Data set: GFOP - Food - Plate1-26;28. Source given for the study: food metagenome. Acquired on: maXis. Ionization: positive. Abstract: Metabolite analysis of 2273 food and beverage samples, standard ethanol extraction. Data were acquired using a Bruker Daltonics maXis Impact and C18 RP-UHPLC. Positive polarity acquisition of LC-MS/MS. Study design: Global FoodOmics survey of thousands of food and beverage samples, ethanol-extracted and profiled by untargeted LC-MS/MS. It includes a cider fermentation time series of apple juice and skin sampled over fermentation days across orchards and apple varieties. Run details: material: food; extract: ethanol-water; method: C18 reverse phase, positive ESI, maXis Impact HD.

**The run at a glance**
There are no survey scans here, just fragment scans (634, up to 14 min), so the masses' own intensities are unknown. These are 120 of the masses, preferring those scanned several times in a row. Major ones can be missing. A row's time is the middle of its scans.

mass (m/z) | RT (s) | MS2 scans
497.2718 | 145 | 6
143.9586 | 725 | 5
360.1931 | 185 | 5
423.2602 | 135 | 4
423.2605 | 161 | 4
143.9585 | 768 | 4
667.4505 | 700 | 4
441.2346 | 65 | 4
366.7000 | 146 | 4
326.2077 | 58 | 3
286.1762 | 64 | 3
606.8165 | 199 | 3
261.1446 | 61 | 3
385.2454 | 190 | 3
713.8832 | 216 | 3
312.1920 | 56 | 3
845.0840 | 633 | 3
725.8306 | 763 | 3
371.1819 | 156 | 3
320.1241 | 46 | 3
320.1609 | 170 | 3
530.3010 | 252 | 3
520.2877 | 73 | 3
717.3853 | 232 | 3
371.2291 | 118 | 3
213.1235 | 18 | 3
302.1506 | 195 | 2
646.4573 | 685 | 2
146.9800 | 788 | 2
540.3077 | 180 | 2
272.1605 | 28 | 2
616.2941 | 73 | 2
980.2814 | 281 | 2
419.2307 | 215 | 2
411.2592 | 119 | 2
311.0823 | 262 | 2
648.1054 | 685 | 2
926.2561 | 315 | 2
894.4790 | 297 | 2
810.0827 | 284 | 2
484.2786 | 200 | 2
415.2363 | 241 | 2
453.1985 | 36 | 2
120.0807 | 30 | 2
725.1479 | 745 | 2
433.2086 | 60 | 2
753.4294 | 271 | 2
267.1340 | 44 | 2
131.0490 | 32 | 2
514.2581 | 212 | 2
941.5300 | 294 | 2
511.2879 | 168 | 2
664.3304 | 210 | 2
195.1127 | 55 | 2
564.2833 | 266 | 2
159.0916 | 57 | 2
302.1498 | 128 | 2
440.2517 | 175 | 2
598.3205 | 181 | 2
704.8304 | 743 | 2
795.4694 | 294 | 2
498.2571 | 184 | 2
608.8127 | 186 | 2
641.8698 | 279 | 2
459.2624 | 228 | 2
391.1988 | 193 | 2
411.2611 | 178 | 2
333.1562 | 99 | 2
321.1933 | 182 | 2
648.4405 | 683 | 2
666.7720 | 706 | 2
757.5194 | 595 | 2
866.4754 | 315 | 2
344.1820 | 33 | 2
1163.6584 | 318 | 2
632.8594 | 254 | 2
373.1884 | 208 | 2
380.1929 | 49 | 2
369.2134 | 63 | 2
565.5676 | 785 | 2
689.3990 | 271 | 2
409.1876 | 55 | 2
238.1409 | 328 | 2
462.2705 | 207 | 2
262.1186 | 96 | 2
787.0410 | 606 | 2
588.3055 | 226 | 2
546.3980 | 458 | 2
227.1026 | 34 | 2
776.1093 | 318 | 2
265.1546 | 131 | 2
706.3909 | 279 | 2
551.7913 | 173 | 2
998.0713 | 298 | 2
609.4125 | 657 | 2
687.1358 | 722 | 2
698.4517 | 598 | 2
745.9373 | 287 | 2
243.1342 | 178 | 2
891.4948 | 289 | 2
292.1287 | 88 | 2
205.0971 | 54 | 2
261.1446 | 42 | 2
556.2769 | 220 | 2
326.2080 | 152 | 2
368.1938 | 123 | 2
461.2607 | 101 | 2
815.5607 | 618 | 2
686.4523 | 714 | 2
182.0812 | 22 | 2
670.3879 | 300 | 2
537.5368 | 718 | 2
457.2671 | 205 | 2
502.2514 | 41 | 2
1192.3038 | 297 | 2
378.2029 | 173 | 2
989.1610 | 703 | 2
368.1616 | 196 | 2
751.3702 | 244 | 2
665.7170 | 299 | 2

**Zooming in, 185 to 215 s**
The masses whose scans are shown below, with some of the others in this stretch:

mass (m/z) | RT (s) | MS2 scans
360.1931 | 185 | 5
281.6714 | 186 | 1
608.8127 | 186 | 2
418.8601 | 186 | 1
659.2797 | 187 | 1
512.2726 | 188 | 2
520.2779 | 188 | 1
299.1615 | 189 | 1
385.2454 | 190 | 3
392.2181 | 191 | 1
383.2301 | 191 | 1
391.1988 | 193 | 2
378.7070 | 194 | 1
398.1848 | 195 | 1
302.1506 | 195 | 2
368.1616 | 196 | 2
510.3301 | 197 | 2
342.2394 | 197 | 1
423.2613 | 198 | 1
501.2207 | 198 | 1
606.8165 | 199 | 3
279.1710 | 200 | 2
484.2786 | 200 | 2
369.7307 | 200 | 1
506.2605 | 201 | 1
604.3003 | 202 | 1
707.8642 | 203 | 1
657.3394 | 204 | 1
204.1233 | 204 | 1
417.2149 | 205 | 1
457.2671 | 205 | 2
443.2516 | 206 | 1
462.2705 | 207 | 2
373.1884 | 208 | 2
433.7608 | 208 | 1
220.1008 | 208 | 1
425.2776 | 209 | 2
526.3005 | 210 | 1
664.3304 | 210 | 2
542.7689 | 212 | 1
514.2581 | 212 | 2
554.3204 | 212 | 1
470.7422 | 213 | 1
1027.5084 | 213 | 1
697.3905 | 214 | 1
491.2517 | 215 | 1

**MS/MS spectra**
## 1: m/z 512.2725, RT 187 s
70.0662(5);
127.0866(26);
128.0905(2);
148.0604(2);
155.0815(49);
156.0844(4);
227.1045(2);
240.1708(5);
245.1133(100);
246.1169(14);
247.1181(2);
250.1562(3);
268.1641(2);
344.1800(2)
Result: Ion formula C23H38N5O8+; adduct and structure open. (p = 1.00). Class: Polypeptides.
Annotated peaks: 70.0662 C4H8N+ | 127.0866 C6H11N2O+ | 155.0815 C7H11N2O2+ | 240.1708 C12H22N3O2+ | 245.1133 C10H17N2O5+

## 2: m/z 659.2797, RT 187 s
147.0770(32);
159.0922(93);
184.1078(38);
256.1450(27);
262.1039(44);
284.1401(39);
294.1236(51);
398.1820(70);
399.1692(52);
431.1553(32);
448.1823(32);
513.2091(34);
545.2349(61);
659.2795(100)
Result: [M+H]+ of C29H38N8O10; probably NC(=O)CCC(NC(=O)C(CC(=O)O)NC(=O)C(Cc1c[nH]c2ccccc12)NC(=O)C1CCCN1C(=O)C(N)CC(N)=O)C(=O)O or a near isomer. (p = 0.71). Class: Polypeptides.
Annotated peaks: 147.0770 C5H11N2O3+ | 159.0922 C10H11N2+ | 184.1078 C8H14N3O2+ | 256.1450 C15H18N3O+ | 294.1236 C17H16N3O2+ | 659.2795 C29H39N8O10+ precursor

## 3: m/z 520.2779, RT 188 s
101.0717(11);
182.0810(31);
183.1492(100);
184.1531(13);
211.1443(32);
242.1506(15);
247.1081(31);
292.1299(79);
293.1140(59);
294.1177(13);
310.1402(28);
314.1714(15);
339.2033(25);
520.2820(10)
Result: C25H38N5O7+; most likely C25H37N5O7 as [M+H]+. No structure assigned. (p = 0.98). Class: Polypeptides.
Possible structures for C25H37N5O7 [M+H]+ (probability): CC(C)CC(NC(=O)C1CCCN1)C(=O)NC(CCC(N)=O)C(=O)NC(Cc1ccc(O)cc1)C(=O)O (in silico), p=0.07 | CCC(C)C(NC(=O)C1CCCN1)C(=O)NC(CCC(N)=O)C(=O)NC(Cc1ccc(O)cc1)C(=O)O (in silico), p=0.07 | not listed, p=0.86
Annotated peaks: 101.0717 C4H9N2O+ | 182.0810 C9H12NO3+ | 183.1492 C10H19N2O+ | 211.1443 C11H19N2O2+ | 242.1506 C11H20N3O3+ | 247.1081 C13H15N2O3+ | 292.1299 C14H18N3O4+ | 293.1140 C14H17N2O5+ | 520.2820 C25H38N5O7+ precursor

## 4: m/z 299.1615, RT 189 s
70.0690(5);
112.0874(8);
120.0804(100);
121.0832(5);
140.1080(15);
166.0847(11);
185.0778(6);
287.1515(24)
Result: No confident match or formula.

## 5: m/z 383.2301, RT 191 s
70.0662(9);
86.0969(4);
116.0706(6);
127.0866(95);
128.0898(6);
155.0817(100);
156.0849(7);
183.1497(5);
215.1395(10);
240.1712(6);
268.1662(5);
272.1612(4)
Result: C18H31N4O5+; most likely C18H30N4O5 as [M+H]+. No structure assigned. (p = 0.97). Class: Polypeptides.
Possible structures for C18H30N4O5 [M+H]+ (probability): CCC(C)C(NC(=O)C1CCCN1C(=O)CN)C(=O)N1CCCC1C(=O)O, p=0.21 | CC(C)CC(NC(=O)C1CCCN1C(=O)CN)C(=O)N1CCCC1C(=O)O (in silico), p=0.08 | not listed, p=0.71
Annotated peaks: 70.0662 C4H8N+ | 86.0969 C5H12N+ | 116.0706 C5H10NO2+ | 127.0866 C6H11N2O+ | 155.0817 C7H11N2O2+ | 183.1497 C10H19N2O+ | 215.1395 C10H19N2O3+ | 240.1712 C12H22N3O2+ | 268.1662 C13H22N3O3+

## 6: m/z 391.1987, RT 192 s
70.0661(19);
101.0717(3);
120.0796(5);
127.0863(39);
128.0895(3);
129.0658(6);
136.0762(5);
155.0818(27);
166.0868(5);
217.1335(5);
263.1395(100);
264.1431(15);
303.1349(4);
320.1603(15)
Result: C19H27N4O5+; most likely C19H26N4O5 as [M+H]+. No structure assigned. (p = 0.99). Class: Polypeptides.
Possible structures for C19H26N4O5 [M+H]+ (probability): CC(N)C(=O)NCC(=O)N1CCCC1C(=O)NC(Cc1ccccc1)C(=O)O (in silico), p=0.22 | not listed, p=0.78
Annotated peaks: 70.0661 C4H8N+ | 120.0796 C8H10N+ | 127.0863 C6H11N2O+ | 129.0658 C5H9N2O2+ | 136.0762 C8H10NO+ | 155.0818 C7H11N2O2+ | 166.0868 C9H12NO2+ | 217.1335 C13H17N2O+ | 263.1395 C14H19N2O3+ | 320.1603 C16H22N3O4+

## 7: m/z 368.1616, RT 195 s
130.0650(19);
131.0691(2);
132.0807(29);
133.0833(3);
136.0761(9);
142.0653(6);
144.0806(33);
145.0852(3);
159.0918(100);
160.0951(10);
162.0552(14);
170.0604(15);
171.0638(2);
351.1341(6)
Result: [M+H]+ of C20H21N3O4; probably Tryptophyltyrosine, NC(Cc1c[nH]c2ccccc12)C(=O)NC(Cc1ccc(O)cc1)C(=O)O or a near isomer. (p = 0.70). Class: Carboxylic acids and derivatives.
Annotated peaks: 130.0650 C9H8N+ | 132.0807 C9H10N+ | 136.0761 C8H10NO+ | 142.0653 C10H8N+ | 144.0806 C10H10N+ | 159.0918 C10H11N2+ | 162.0552 C9H8NO2+ | 170.0604 C11H8NO+ | 351.1341 C20H19N2O4+

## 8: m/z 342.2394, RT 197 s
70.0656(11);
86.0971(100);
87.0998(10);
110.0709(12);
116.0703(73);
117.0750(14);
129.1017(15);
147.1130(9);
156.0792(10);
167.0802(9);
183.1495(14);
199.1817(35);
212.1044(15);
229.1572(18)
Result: Tentatively Ile-Ile-Pro, CCC(C)C(N)C(=O)NC(C(=O)N1CCCC1C(=O)O)C(C)CC or a related isomer (C17H31N3O4, [M+H]+). (p = 0.52). Class: Carboxylic acids and derivatives.
Possible structures for C17H31N3O4 [M+H]+ (probability): Ile-Ile-Pro, CCC(C)C(N)C(=O)NC(C(=O)N1CCCC1C(=O)O)C(C)CC, p=0.24 | Ile-Leu-Pro, CCC(C)C(N)C(=O)NC(CC(C)C)C(=O)N1CCCC1C(=O)O, p=0.08 | Leu-Ile-Pro, CCC(C)C(NC(=O)C(N)CC(C)C)C(=O)N1CCCC1C(=O)O, p=0.05 | Leu-Leu-Pro, CC(C)CC(N)C(=O)NC(CC(C)C)C(=O)N1CCCC1C(=O)O, p=0.05 | not listed, p=0.58
Annotated peaks: 70.0656 C4H8N+ | 86.0971 C5H12N+ | 110.0709 C5H8N3+ | 116.0703 C5H10NO2+ | 129.1017 C6H13N2O+ | 147.1130 C6H15N2O2+ | 156.0792 C11H10N+ | 167.0802 C8H11N2O2+ | 183.1495 C10H19N2O+ | 199.1817 C11H23N2O+

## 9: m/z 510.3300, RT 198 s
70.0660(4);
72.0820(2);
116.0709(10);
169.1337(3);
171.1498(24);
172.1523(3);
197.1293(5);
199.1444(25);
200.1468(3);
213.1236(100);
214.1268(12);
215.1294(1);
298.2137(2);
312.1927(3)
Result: [M+H]+ of C25H43N5O6; probably CC(C)C(N)C(=O)NC(C(=O)NC(C(=O)N1CCCC1C(=O)N1CCCC1C(=O)O)C(C)C)C(C)C or a near isomer. (p = 0.78). Class: Polypeptides.
Annotated peaks: 116.0709 C5H10NO2+ | 171.1498 C9H19N2O+ | 197.1293 C10H17N2O2+ | 199.1444 C10H19N2O2+ | 213.1236 C10H17N2O3+

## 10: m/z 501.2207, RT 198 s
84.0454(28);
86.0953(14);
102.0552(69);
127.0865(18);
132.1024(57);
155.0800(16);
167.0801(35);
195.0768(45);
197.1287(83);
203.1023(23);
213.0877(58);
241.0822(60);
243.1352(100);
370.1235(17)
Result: Low-mass fragments fit 102.0552 C4H8NO2+, 86.0953 C5H12N+, 84.0454 C4H6NO+. Commonly read as 84.0454 (glutamate or glutamine fragment), though other structures fit.

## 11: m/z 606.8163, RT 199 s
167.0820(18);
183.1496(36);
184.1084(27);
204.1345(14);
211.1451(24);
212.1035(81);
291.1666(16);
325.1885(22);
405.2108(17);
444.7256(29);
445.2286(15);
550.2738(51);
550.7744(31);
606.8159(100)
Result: Not annotated.

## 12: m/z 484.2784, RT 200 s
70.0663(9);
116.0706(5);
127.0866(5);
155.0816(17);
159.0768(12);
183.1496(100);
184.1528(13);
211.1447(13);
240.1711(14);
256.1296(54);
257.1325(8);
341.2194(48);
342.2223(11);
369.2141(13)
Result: C22H38N5O7+; most likely C22H37N5O7 as [M+H]+. No structure assigned. (p = 1.00). Class: Polypeptides.
Annotated peaks: 70.0663 C4H8N+ | 116.0706 C5H10NO2+ | 127.0866 C6H11N2O+ | 155.0816 C7H11N2O2+ | 159.0768 C6H11N2O3+ | 183.1496 C10H19N2O+ | 211.1447 C11H19N2O2+ | 240.1711 C12H22N3O2+ | 256.1296 C11H18N3O4+ | 369.2141 C17H29N4O5+

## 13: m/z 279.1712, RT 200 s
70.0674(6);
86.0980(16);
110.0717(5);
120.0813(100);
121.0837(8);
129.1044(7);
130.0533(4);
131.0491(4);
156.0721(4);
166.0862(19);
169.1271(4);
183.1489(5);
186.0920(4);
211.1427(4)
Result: Tentatively H-Phe-Leu-OH, CC(C)CC(NC(=O)C(N)Cc1ccccc1)C(=O)O or a related isomer (C15H22N2O3, [M+H]+). (p = 0.52). Class: Carboxylic acids and derivatives.
Annotated peaks: 86.0980 C5H12N+ | 120.0813 C8H10N+ | 131.0491 C9H7O+ | 166.0862 C9H12NO2+ | 183.1489 C10H19N2O+ | 211.1427 C11H19N2O2+

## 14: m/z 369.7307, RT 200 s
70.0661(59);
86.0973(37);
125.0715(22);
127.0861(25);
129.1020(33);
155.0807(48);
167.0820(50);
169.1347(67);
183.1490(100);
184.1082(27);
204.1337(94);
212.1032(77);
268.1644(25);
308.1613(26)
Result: Low-mass fragments fit 86.0973 C5H12N+, 70.0661 C4H8N+. Commonly read as 86.0973 (leucine or isoleucine immonium), 70.0661 (proline immonium), though other structures fit.

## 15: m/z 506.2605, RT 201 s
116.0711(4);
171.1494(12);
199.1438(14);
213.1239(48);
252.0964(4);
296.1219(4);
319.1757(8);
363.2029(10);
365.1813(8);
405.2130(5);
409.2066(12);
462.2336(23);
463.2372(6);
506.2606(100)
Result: Elutes with scan 12, and together they fit one molecule, C22H37N5O7, as [M+H]+ there and [M+Na]+ here. So this ion is probably C22H37N5NaO7+.
Annotated peaks: 116.0711 C5H10NO2+ | 171.1494 C9H19N2O+ | 506.2606 C22H37N5NaO7+ precursor

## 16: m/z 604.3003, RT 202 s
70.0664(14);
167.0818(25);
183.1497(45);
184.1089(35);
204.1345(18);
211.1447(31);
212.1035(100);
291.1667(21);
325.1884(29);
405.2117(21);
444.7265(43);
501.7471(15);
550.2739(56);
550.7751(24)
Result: Tentatively beta-casochemotide-1, CC(C)C(NC(=O)C1CCCN1C(=O)C(N)Cc1ccc(O)cc1)C(=O)NC(CCC(=O)O)C(=O)N1CCCC1C(=O)O or a related isomer (C29H41N5O9, [M+H]+). (p = 0.61). Class: Polypeptides. A better scan would help confirm this.
Annotated peaks: 70.0664 C4H8N+ | 167.0818 C8H11N2O2+ | 183.1497 C10H19N2O+ | 184.1089 C8H14N3O2+ | 204.1345 C8H18N3O3+ | 211.1447 C11H19N2O2+ | 212.1035 C9H14N3O3+ | 550.2739 C27H40N3O9+

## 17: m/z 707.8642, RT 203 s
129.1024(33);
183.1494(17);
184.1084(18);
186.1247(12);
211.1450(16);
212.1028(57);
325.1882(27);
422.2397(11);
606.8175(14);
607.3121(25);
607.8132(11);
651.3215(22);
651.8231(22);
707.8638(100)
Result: No annotation.

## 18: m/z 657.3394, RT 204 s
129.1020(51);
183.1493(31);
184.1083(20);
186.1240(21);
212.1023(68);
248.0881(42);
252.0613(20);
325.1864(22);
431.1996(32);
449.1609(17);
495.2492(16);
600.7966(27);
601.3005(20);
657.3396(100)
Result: Unassigned.

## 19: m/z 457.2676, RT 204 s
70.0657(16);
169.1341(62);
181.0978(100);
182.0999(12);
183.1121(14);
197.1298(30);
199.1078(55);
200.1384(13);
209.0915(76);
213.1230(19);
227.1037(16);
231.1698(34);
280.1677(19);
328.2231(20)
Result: C21H37N4O7+; most likely C21H36N4O7 as [M+H]+. No structure assigned. A better scan would help confirm this. (p = 0.93).
Possible structures for C21H36N4O7 [M+H]+ (probability): CC(C)CC(NC(=O)C(NC(=O)C1CCCN1C(=O)C(N)CCC(=O)O)C(C)C)C(=O)O (in silico), p=0.06 | CCC(C)C(NC(=O)C(NC(=O)C1CCCN1C(=O)C(N)CCC(=O)O)C(C)C)C(=O)O (in silico), p=0.04 | not listed, p=0.90
Annotated peaks: 70.0657 C4H8N+ | 169.1341 C9H17N2O+ | 181.0978 C9H13N2O2+ | 183.1121 C9H15N2O2+ | 197.1298 C10H17N2O2+ | 199.1078 C9H15N2O3+ | 200.1384 C9H18N3O2+ | 209.0915 C10H13N2O3+ | 213.1230 C10H17N2O3+ | 227.1037 C10H15N2O4+ | 231.1698 C11H23N2O3+ | 328.2231 C16H30N3O4+

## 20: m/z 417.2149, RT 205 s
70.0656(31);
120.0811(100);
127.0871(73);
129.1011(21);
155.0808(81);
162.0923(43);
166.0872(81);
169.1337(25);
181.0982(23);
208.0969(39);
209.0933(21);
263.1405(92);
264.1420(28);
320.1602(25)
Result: Ion formula probably C21H29N4O5+. (p = 0.56).
Annotated peaks: 70.0656 C4H8N+ | 120.0811 C8H10N+ | 127.0871 C6H11N2O+ | 129.1011 C6H13N2O+ | 155.0808 C7H11N2O2+ | 162.0923 C10H12NO+ | 166.0872 C9H12NO2+ | 169.1337 C9H17N2O+ | 181.0982 C9H13N2O2+ | 208.0969 C11H14NO3+ | 209.0933 C10H13N2O3+ | 320.1602 C16H22N3O4+

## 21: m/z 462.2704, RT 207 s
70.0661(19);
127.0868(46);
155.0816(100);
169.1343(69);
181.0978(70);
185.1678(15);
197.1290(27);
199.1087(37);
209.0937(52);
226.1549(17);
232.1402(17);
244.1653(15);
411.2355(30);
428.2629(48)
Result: Low-mass fragments fit 70.0661 C4H8N+. Commonly read as 70.0661 (proline immonium), though other structures fit.

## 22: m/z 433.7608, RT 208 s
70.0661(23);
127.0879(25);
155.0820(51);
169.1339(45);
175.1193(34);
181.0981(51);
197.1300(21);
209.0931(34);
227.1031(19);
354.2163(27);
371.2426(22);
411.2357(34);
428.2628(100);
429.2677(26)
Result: Low-mass fragments fit 70.0661 C4H8N+. Commonly read as 70.0661 (proline immonium), though other structures fit.

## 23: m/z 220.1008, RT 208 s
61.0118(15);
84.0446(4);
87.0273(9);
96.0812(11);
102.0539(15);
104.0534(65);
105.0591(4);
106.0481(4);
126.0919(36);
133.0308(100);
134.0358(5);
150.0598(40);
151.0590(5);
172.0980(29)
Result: Level 2: Met-C4:0 | C9H17NO3S | [M+H]+ | CCCC(=O)NC(CCSC)C(=O)O.
Annotated peaks: 84.0446 C4H6NO+ | 87.0273 C4H7S+ | 96.0812 C6H10N+ | 102.0539 C4H8NO2+ | 104.0534 C4H10NS+ | 106.0481 C3H8NO3+ | 126.0919 C7H12NO+ | 133.0308 C5H9O2S+ from *C(CCSC)C(=O)O | 150.0598 C5H12NO2S+ from *NC(CCSC)C(=O)O | 172.0980 C8H14NO3+

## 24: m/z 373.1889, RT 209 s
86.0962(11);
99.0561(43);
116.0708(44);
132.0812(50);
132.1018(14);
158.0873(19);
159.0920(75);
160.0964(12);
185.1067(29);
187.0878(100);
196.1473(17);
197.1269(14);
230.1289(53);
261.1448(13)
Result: [M+H]+ of C19H24N4O4; probably CC(N)C(=O)NC(Cc1c[nH]c2ccccc12)C(=O)N1CCCC1C(=O)O or a near isomer. (p = 0.73). Class: Carboxylic acids and derivatives.
Annotated peaks: 86.0962 C5H12N+ | 99.0561 C4H7N2O+ | 116.0708 C5H10NO2+ | 132.0812 C9H10N+ | 132.1018 C6H14NO2+ | 159.0920 C10H11N2+ | 185.1067 C12H13N2+ | 187.0878 C11H11N2O+ | 197.1269 C10H17N2O2+ | 230.1289 C13H16N3O+

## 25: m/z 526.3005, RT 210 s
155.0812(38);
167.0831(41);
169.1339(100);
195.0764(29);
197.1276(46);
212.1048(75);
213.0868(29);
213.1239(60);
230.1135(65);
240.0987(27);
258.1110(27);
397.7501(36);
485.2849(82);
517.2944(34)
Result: No annotation.

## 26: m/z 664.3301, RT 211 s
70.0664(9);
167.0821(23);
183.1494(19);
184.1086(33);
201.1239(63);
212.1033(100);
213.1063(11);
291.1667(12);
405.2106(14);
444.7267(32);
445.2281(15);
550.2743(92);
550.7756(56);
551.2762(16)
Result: Ion formula probably C28H47N7NaO10+. This ion alone may not settle the call. (p = 0.54).
Annotated peaks: 70.0664 C4H8N+ | 183.1494 C10H19N2O+

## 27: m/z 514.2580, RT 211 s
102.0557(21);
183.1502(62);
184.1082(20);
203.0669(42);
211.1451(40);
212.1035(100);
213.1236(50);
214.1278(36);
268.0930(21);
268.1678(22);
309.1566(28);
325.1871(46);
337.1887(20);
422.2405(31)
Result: Low-mass fragments fit 102.0557 C4H8NO2+.

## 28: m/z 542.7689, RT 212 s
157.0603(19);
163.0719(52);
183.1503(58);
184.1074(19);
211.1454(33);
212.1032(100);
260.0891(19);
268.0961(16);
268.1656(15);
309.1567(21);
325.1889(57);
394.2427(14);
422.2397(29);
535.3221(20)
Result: Unknown.

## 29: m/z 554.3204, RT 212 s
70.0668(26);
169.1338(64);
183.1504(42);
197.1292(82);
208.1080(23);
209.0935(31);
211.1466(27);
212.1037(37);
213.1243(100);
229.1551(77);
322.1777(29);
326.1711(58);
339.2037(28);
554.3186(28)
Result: Low-mass fragments fit 70.0668 C4H8N+. Commonly read as 70.0668 (proline immonium), though other structures fit.

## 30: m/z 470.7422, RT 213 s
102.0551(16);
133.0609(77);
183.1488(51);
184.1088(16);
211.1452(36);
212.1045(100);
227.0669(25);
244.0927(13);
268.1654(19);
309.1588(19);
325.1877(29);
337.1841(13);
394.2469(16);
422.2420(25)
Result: Low-mass fragments fit 102.0551 C4H8NO2+.

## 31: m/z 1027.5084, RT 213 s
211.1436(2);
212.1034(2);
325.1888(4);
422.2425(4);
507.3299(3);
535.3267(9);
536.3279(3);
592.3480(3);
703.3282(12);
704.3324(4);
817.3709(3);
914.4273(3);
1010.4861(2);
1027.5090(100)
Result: Ion formula probably C44H76N8NaO18+. This ion alone may not settle the call. (p = 0.57).
Annotated peaks: 1010.4861 C44H73N7NaO18+ | 1027.5090 C44H76N8NaO18+ precursor

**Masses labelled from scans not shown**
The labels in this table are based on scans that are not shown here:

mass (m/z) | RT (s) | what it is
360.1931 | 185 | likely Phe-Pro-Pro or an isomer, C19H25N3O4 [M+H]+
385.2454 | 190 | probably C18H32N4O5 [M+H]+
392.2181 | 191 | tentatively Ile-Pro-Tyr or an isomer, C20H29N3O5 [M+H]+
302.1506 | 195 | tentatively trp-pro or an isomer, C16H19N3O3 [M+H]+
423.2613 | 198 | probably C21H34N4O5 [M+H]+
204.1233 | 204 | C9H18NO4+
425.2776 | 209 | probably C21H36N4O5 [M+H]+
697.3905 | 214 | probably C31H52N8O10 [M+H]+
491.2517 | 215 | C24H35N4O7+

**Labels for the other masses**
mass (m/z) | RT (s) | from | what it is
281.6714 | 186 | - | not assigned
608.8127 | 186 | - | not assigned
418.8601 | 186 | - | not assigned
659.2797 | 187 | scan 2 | likely NC(=O)CCC(NC(=O)C(CC(=O)O)NC(=O)C(Cc1c[nH]c2ccccc12)NC(=O)C1CCCN1C(=O)C(N)CC(N)=O)C(=O)O or an isomer, C29H38N8O10 [M+H]+
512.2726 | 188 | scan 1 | C23H38N5O8+
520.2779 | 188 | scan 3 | probably C25H37N5O7 [M+H]+
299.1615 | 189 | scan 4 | not assigned
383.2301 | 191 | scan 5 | probably C18H30N4O5 [M+H]+
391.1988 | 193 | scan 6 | probably C19H26N4O5 [M+H]+
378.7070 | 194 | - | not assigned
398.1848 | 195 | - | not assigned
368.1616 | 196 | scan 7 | likely Tryptophyltyrosine or an isomer, C20H21N3O4 [M+H]+
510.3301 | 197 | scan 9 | likely CC(C)C(N)C(=O)NC(C(=O)NC(C(=O)N1CCCC1C(=O)N1CCCC1C(=O)O)C(C)C)C(C)C or an isomer, C25H43N5O6 [M+H]+
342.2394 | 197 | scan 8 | tentatively Ile-Ile-Pro or an isomer, C17H31N3O4 [M+H]+
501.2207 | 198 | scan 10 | not assigned
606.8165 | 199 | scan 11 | not assigned
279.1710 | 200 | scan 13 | tentatively H-Phe-Leu-OH or an isomer, C15H22N2O3 [M+H]+
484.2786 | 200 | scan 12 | probably C22H37N5O7 [M+H]+
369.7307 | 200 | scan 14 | not assigned
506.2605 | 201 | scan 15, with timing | probably [M+Na]+ of the molecule that gives 484.2786 (C22H37N5O7)
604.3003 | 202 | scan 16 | tentatively beta-casochemotide-1 or an isomer, C29H41N5O9 [M+H]+
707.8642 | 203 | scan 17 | not assigned
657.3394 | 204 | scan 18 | not assigned
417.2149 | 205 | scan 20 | tentatively C21H29N4O5+
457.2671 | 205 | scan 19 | probably C21H36N4O7 [M+H]+
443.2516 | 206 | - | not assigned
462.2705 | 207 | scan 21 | not assigned
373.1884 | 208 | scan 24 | likely CC(N)C(=O)NC(Cc1c[nH]c2ccccc12)C(=O)N1CCCC1C(=O)O or an isomer, C19H24N4O4 [M+H]+
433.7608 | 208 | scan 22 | not assigned
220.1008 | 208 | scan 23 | putatively Met-C4:0, C9H17NO3S [M+H]+
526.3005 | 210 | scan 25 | not assigned
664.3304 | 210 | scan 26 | tentatively C28H47N7NaO10+
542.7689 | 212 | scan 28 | not assigned
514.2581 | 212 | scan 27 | not assigned
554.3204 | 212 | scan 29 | not assigned
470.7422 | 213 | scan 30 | not assigned
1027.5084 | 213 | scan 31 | tentatively C44H76N8NaO18+

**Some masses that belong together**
- At 200 s, 2 masses probably come from one molecule, C22H37N5O7: 484.2786 [M+H]+ and 506.2605 [M+Na]+.